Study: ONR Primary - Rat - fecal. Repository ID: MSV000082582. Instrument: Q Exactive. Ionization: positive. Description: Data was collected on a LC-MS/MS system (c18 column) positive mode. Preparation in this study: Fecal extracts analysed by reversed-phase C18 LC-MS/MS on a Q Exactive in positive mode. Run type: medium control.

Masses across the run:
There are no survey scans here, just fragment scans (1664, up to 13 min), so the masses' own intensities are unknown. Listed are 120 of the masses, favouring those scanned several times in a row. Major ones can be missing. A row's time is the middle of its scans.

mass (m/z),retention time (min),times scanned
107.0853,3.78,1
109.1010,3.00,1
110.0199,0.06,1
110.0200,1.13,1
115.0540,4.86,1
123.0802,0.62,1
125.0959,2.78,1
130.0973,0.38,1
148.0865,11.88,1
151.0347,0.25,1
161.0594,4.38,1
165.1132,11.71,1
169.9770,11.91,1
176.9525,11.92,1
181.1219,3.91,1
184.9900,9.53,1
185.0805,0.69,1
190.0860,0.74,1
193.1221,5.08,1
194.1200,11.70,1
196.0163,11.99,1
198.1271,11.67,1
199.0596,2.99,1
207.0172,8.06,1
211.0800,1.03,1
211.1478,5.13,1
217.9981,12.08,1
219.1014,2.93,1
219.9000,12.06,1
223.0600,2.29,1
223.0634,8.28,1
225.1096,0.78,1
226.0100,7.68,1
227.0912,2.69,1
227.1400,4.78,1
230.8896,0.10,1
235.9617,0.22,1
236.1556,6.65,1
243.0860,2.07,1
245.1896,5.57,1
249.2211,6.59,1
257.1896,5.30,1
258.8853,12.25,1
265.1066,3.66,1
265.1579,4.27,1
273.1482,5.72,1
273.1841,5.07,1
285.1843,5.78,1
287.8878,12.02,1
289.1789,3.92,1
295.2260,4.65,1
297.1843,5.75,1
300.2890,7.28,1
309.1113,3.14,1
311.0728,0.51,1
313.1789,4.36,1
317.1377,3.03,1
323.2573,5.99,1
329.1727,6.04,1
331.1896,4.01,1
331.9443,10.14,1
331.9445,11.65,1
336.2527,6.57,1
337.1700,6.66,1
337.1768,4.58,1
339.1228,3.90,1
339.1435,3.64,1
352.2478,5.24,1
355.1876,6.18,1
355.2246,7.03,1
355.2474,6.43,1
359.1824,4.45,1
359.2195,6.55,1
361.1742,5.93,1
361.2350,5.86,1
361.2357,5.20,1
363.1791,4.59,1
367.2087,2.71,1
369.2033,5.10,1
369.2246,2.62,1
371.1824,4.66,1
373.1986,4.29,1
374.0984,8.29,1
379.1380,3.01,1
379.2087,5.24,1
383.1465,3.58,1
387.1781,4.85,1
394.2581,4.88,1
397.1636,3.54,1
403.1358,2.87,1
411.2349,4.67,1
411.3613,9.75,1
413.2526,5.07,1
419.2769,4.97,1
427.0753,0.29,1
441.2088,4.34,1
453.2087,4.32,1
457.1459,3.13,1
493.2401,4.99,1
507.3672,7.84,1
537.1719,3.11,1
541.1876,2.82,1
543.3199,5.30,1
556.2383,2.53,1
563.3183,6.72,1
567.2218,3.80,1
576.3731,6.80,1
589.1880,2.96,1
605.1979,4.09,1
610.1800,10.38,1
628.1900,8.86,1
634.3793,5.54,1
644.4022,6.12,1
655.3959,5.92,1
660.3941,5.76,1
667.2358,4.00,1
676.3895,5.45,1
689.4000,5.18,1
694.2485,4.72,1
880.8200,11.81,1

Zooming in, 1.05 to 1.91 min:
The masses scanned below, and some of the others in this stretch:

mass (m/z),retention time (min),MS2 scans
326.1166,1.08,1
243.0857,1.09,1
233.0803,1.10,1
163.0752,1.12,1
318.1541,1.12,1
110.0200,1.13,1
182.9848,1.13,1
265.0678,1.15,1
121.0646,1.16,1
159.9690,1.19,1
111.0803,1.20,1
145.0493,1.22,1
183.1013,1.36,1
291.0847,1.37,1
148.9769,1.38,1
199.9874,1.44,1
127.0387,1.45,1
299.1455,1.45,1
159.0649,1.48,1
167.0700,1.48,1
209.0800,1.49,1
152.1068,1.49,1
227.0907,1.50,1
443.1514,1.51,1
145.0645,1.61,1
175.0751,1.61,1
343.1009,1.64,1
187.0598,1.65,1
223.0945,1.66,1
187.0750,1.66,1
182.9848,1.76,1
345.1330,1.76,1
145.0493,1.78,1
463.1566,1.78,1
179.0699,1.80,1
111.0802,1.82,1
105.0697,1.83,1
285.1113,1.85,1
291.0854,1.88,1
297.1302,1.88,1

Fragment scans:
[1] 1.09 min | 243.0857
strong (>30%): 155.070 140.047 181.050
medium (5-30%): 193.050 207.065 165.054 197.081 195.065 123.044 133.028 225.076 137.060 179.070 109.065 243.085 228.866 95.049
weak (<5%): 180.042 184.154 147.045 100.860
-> C11H15O6+; most likely C11H14O6 as [M+H]+. No structure assigned. Confidence 0.99.
Possible structures for C11H14O6 [M+H]+ (probability):
  2,3-dihydroxy-1-(4-hydroxy-3,5-dimethoxyphenyl)propan-1-one, COc1cc(C(=O)C(O)CO)cc(OC)c1O: 0.48
  methyl 2-hydroxy-2-(4-hydroxy-3,5-dimethoxyphenyl)acetate, COC(=O)C(O)c1cc(OC)c(O)c(OC)c1: 0.04
  something else: 0.48

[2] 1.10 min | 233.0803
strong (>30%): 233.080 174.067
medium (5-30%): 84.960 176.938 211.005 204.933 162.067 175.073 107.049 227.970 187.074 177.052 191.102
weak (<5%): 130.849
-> Ion formula C13H13O4+; adduct and structure open. Confidence 0.99. Class: Naphthalenes.

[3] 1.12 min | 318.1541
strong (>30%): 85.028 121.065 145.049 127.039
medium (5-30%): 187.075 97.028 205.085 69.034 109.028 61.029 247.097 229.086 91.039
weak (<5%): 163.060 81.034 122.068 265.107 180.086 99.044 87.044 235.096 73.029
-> Level 2: Salidroside | C14H20O7 | [M+NH4]+ | OCC1OC(OCCc2ccc(O)cc2)C(O)C(O)C1O The spectrum does not separate it from 2-[4-(2-hydroxyethyl)phenoxy]-6-(hydroxymethyl)oxane-3,4,5-triol (OCCc1ccc(OC2OC(CO)C(O)C(O)C2O)cc1).

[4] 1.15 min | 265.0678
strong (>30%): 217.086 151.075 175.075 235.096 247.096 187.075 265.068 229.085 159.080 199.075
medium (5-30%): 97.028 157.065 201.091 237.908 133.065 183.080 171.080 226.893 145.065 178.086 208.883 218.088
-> Elutes with scan 1, and together they fit one molecule, C11H14O6, as [M+H]+ there and [M+Na]+ here. That would make the ion C11H14NaO6+.

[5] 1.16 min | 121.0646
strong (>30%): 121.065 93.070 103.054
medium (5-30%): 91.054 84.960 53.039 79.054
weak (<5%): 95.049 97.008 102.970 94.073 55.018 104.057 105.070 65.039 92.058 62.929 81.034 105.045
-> Ion formula C8H9O+; adduct and structure open. Confidence 1.00.

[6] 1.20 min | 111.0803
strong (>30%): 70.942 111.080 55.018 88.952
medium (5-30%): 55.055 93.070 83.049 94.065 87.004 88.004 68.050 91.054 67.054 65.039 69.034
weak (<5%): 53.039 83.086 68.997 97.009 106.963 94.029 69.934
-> Best ion formula, uncertain: C7H11O+.

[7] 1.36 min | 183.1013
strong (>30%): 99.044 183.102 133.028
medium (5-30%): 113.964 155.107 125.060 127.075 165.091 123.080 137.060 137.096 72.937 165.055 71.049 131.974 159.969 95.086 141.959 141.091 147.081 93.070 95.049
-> C10H15O3+; most likely C10H14O3 as [M+H]+. No structure assigned. Confidence 0.81.

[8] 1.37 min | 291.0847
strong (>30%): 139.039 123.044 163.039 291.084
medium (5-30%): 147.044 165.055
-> Best ion formula, uncertain: C14H12N4NaO2+. Confidence 0.56.

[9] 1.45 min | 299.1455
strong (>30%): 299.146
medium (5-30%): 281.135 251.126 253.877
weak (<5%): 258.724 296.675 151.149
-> Best ion formula, uncertain: C13H24NaO6+. Confidence 0.64.

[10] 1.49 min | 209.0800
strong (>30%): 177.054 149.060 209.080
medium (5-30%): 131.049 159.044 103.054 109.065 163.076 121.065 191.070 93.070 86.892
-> Ion formula C11H13O4+; adduct and structure open. Confidence 1.00.

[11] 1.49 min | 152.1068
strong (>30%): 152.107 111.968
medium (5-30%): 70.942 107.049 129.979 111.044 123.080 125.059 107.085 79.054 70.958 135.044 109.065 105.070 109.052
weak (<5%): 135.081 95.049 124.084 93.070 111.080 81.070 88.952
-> C9H14NO+; most likely C9H13NO as [M+H]+. No structure assigned.

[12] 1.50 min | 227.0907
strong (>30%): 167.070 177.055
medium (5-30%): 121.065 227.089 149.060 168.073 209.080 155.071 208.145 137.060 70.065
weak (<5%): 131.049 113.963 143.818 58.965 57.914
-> C11H15O5+; most likely C11H14O5 as [M+H]+. No structure assigned. Confidence 0.97.

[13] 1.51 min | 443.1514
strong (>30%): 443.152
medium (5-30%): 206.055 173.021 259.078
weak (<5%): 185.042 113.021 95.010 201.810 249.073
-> C18H28NaO11+; most likely C18H28O11 as [M+Na]+. No structure assigned. Confidence 0.92.

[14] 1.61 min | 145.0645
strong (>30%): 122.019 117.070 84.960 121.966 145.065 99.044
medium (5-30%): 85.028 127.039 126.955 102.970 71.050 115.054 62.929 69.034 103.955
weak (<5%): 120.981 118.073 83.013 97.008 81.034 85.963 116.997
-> Best ion formula, uncertain: C10H9O+. This spectrum alone may not be enough to confirm it.

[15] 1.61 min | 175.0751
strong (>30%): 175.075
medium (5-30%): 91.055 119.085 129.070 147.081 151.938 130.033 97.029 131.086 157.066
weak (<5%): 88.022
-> Ion formula C11H11O2+; adduct and structure open. Confidence 0.99.
Possible structures for C11H10O2 [M+H]+ (probability):
  4-benzyl-2H-furan-5-one, O=C1OCC=C1Cc1ccccc1: 0.32
  something else: 0.68

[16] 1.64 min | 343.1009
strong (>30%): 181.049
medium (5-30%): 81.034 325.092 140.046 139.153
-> [M+H-H2O]+ of C15H20O10; a weak lead is COc1cc(C(=O)OCC2OC(O)C(O)C(O)C2O)cc(OC)c1O or something close to it. Confidence 0.64.

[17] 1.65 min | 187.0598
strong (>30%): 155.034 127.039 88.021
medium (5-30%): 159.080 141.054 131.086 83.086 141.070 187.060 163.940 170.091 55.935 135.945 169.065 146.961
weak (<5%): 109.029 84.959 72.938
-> Ion formula C8H11O5+; adduct and structure open. This ion alone may not settle the call. Confidence 0.90.

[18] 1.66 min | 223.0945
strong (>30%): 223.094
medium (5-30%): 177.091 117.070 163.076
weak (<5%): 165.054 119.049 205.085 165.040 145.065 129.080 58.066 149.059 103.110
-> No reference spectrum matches. No formula scored well. Precursor loses H2O to 205.085. Low-mass fragments fit 117.070 C9H9+.

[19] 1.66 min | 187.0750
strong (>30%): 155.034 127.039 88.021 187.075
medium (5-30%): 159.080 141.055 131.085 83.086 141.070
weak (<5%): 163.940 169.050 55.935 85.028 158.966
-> Best ion formula, uncertain: C12H11O2+. This spectrum alone may not be enough to confirm it. Some main peaks are unassigned, so the spectrum may be mixed.

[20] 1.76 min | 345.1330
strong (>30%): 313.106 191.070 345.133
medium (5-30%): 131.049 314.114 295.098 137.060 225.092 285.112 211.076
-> Best ion formula, uncertain: C19H21O6+. Confidence 0.75.

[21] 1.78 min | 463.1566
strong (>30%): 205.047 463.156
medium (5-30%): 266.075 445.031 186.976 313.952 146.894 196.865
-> Best ion formula, uncertain: C21H28NaO10+. Confidence 0.83.

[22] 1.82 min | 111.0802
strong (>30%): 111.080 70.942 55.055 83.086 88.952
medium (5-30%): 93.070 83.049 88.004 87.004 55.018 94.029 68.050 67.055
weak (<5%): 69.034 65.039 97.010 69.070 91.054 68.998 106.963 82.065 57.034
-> Ion formula C7H11O+; adduct and structure open.

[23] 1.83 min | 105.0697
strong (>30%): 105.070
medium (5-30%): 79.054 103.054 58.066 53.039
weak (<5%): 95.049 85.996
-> Ion formula C8H9+; adduct and structure open. May be an in-source fragment.

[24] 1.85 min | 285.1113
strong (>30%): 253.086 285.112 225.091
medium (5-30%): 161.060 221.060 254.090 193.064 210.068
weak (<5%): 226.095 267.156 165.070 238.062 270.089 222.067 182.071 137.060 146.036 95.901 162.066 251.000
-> [M+H-H2O]+ of C17H18O5; a weak lead is guaiacyl chalcone, COc1cc(C=CC(O)c2ccc(O)c(OC)c2)ccc1O or something close to it. Confidence 0.51.
Possible structures (probability):
  guaiacyl chalcone, COc1cc(C=CC(O)c2ccc(O)c(OC)c2)ccc1O as [M+H-H2O]+: 0.36
  COc1cc(C=C=Cc2ccc(O)c(OC)c2)ccc1O as [M+H]+: 0.04
  something else: 0.60

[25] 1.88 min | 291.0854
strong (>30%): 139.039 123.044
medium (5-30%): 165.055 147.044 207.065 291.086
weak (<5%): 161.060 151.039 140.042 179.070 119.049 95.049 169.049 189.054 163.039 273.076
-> Level 2: epicatechin | C15H14O6 | [M+H]+ | Oc1cc(O)c2c(c1)OC(c1ccc(O)c(O)c1)C(O)C2 Alternative with the same formula: 3`,4,4`,5,7-Pentahydroxyflavan (Oc1cc(O)c2c(c1)OC(c1ccc(O)c(O)c1)CC2O).

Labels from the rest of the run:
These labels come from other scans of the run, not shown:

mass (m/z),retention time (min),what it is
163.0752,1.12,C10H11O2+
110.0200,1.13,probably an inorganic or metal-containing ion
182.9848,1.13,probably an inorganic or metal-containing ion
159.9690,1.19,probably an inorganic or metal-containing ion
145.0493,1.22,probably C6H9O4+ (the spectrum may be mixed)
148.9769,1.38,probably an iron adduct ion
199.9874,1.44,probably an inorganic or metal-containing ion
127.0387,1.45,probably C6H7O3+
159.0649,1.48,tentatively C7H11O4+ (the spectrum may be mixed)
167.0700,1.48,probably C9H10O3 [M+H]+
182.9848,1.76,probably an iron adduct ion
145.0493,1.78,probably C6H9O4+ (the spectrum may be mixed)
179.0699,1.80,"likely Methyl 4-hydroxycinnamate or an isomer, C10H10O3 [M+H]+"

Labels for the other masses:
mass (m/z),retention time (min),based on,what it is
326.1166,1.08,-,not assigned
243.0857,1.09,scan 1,probably C11H14O6 [M+H]+
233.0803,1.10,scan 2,C13H13O4+
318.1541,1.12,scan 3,"putatively Salidroside or an isomer, C14H20O7 [M+NH4]+"
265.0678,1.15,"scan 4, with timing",probably [M+Na]+ of the molecule that gives 243.0857 (C11H14O6)
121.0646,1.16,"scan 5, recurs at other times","C8H9O+ (perhaps background, or a peak's tail)"
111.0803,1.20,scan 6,tentatively C7H11O+
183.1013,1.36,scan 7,probably C10H14O3 [M+H]+
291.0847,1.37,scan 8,tentatively C14H12N4NaO2+
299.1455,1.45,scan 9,tentatively C13H24NaO6+
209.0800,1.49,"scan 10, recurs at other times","C11H13O4+ (perhaps background, or a peak's tail)"
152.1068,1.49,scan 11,probably C9H13NO [M+H]+
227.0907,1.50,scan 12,probably C11H14O5 [M+H]+
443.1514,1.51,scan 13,probably C18H28O11 [M+Na]+
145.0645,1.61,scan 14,tentatively C10H9O+
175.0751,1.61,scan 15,C11H11O2+
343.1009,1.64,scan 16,"tentatively COc1cc(C(=O)OCC2OC(O)C(O)C(O)C2O)cc(OC)c1O or an isomer, C15H20O10 [M+H-H2O]+"
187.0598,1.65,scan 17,probably C8H11O5+
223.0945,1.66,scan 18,not assigned
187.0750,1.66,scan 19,tentatively C12H11O2+ (the spectrum may be mixed)
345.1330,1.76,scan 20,tentatively C19H21O6+
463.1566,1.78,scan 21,tentatively C21H28NaO10+
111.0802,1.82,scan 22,probably C7H11O+
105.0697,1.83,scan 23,probably C8H9+
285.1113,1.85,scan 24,"tentatively guaiacyl chalcone or an isomer, C17H18O5 [M+H-H2O]+"
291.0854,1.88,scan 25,"putatively epicatechin or an isomer, C15H14O6 [M+H]+"
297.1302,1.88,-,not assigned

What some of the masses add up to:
- At 1.09 min, 2 masses probably come from one molecule, C11H14O6: 243.0857 [M+H]+ and 265.0678 [M+Na]+.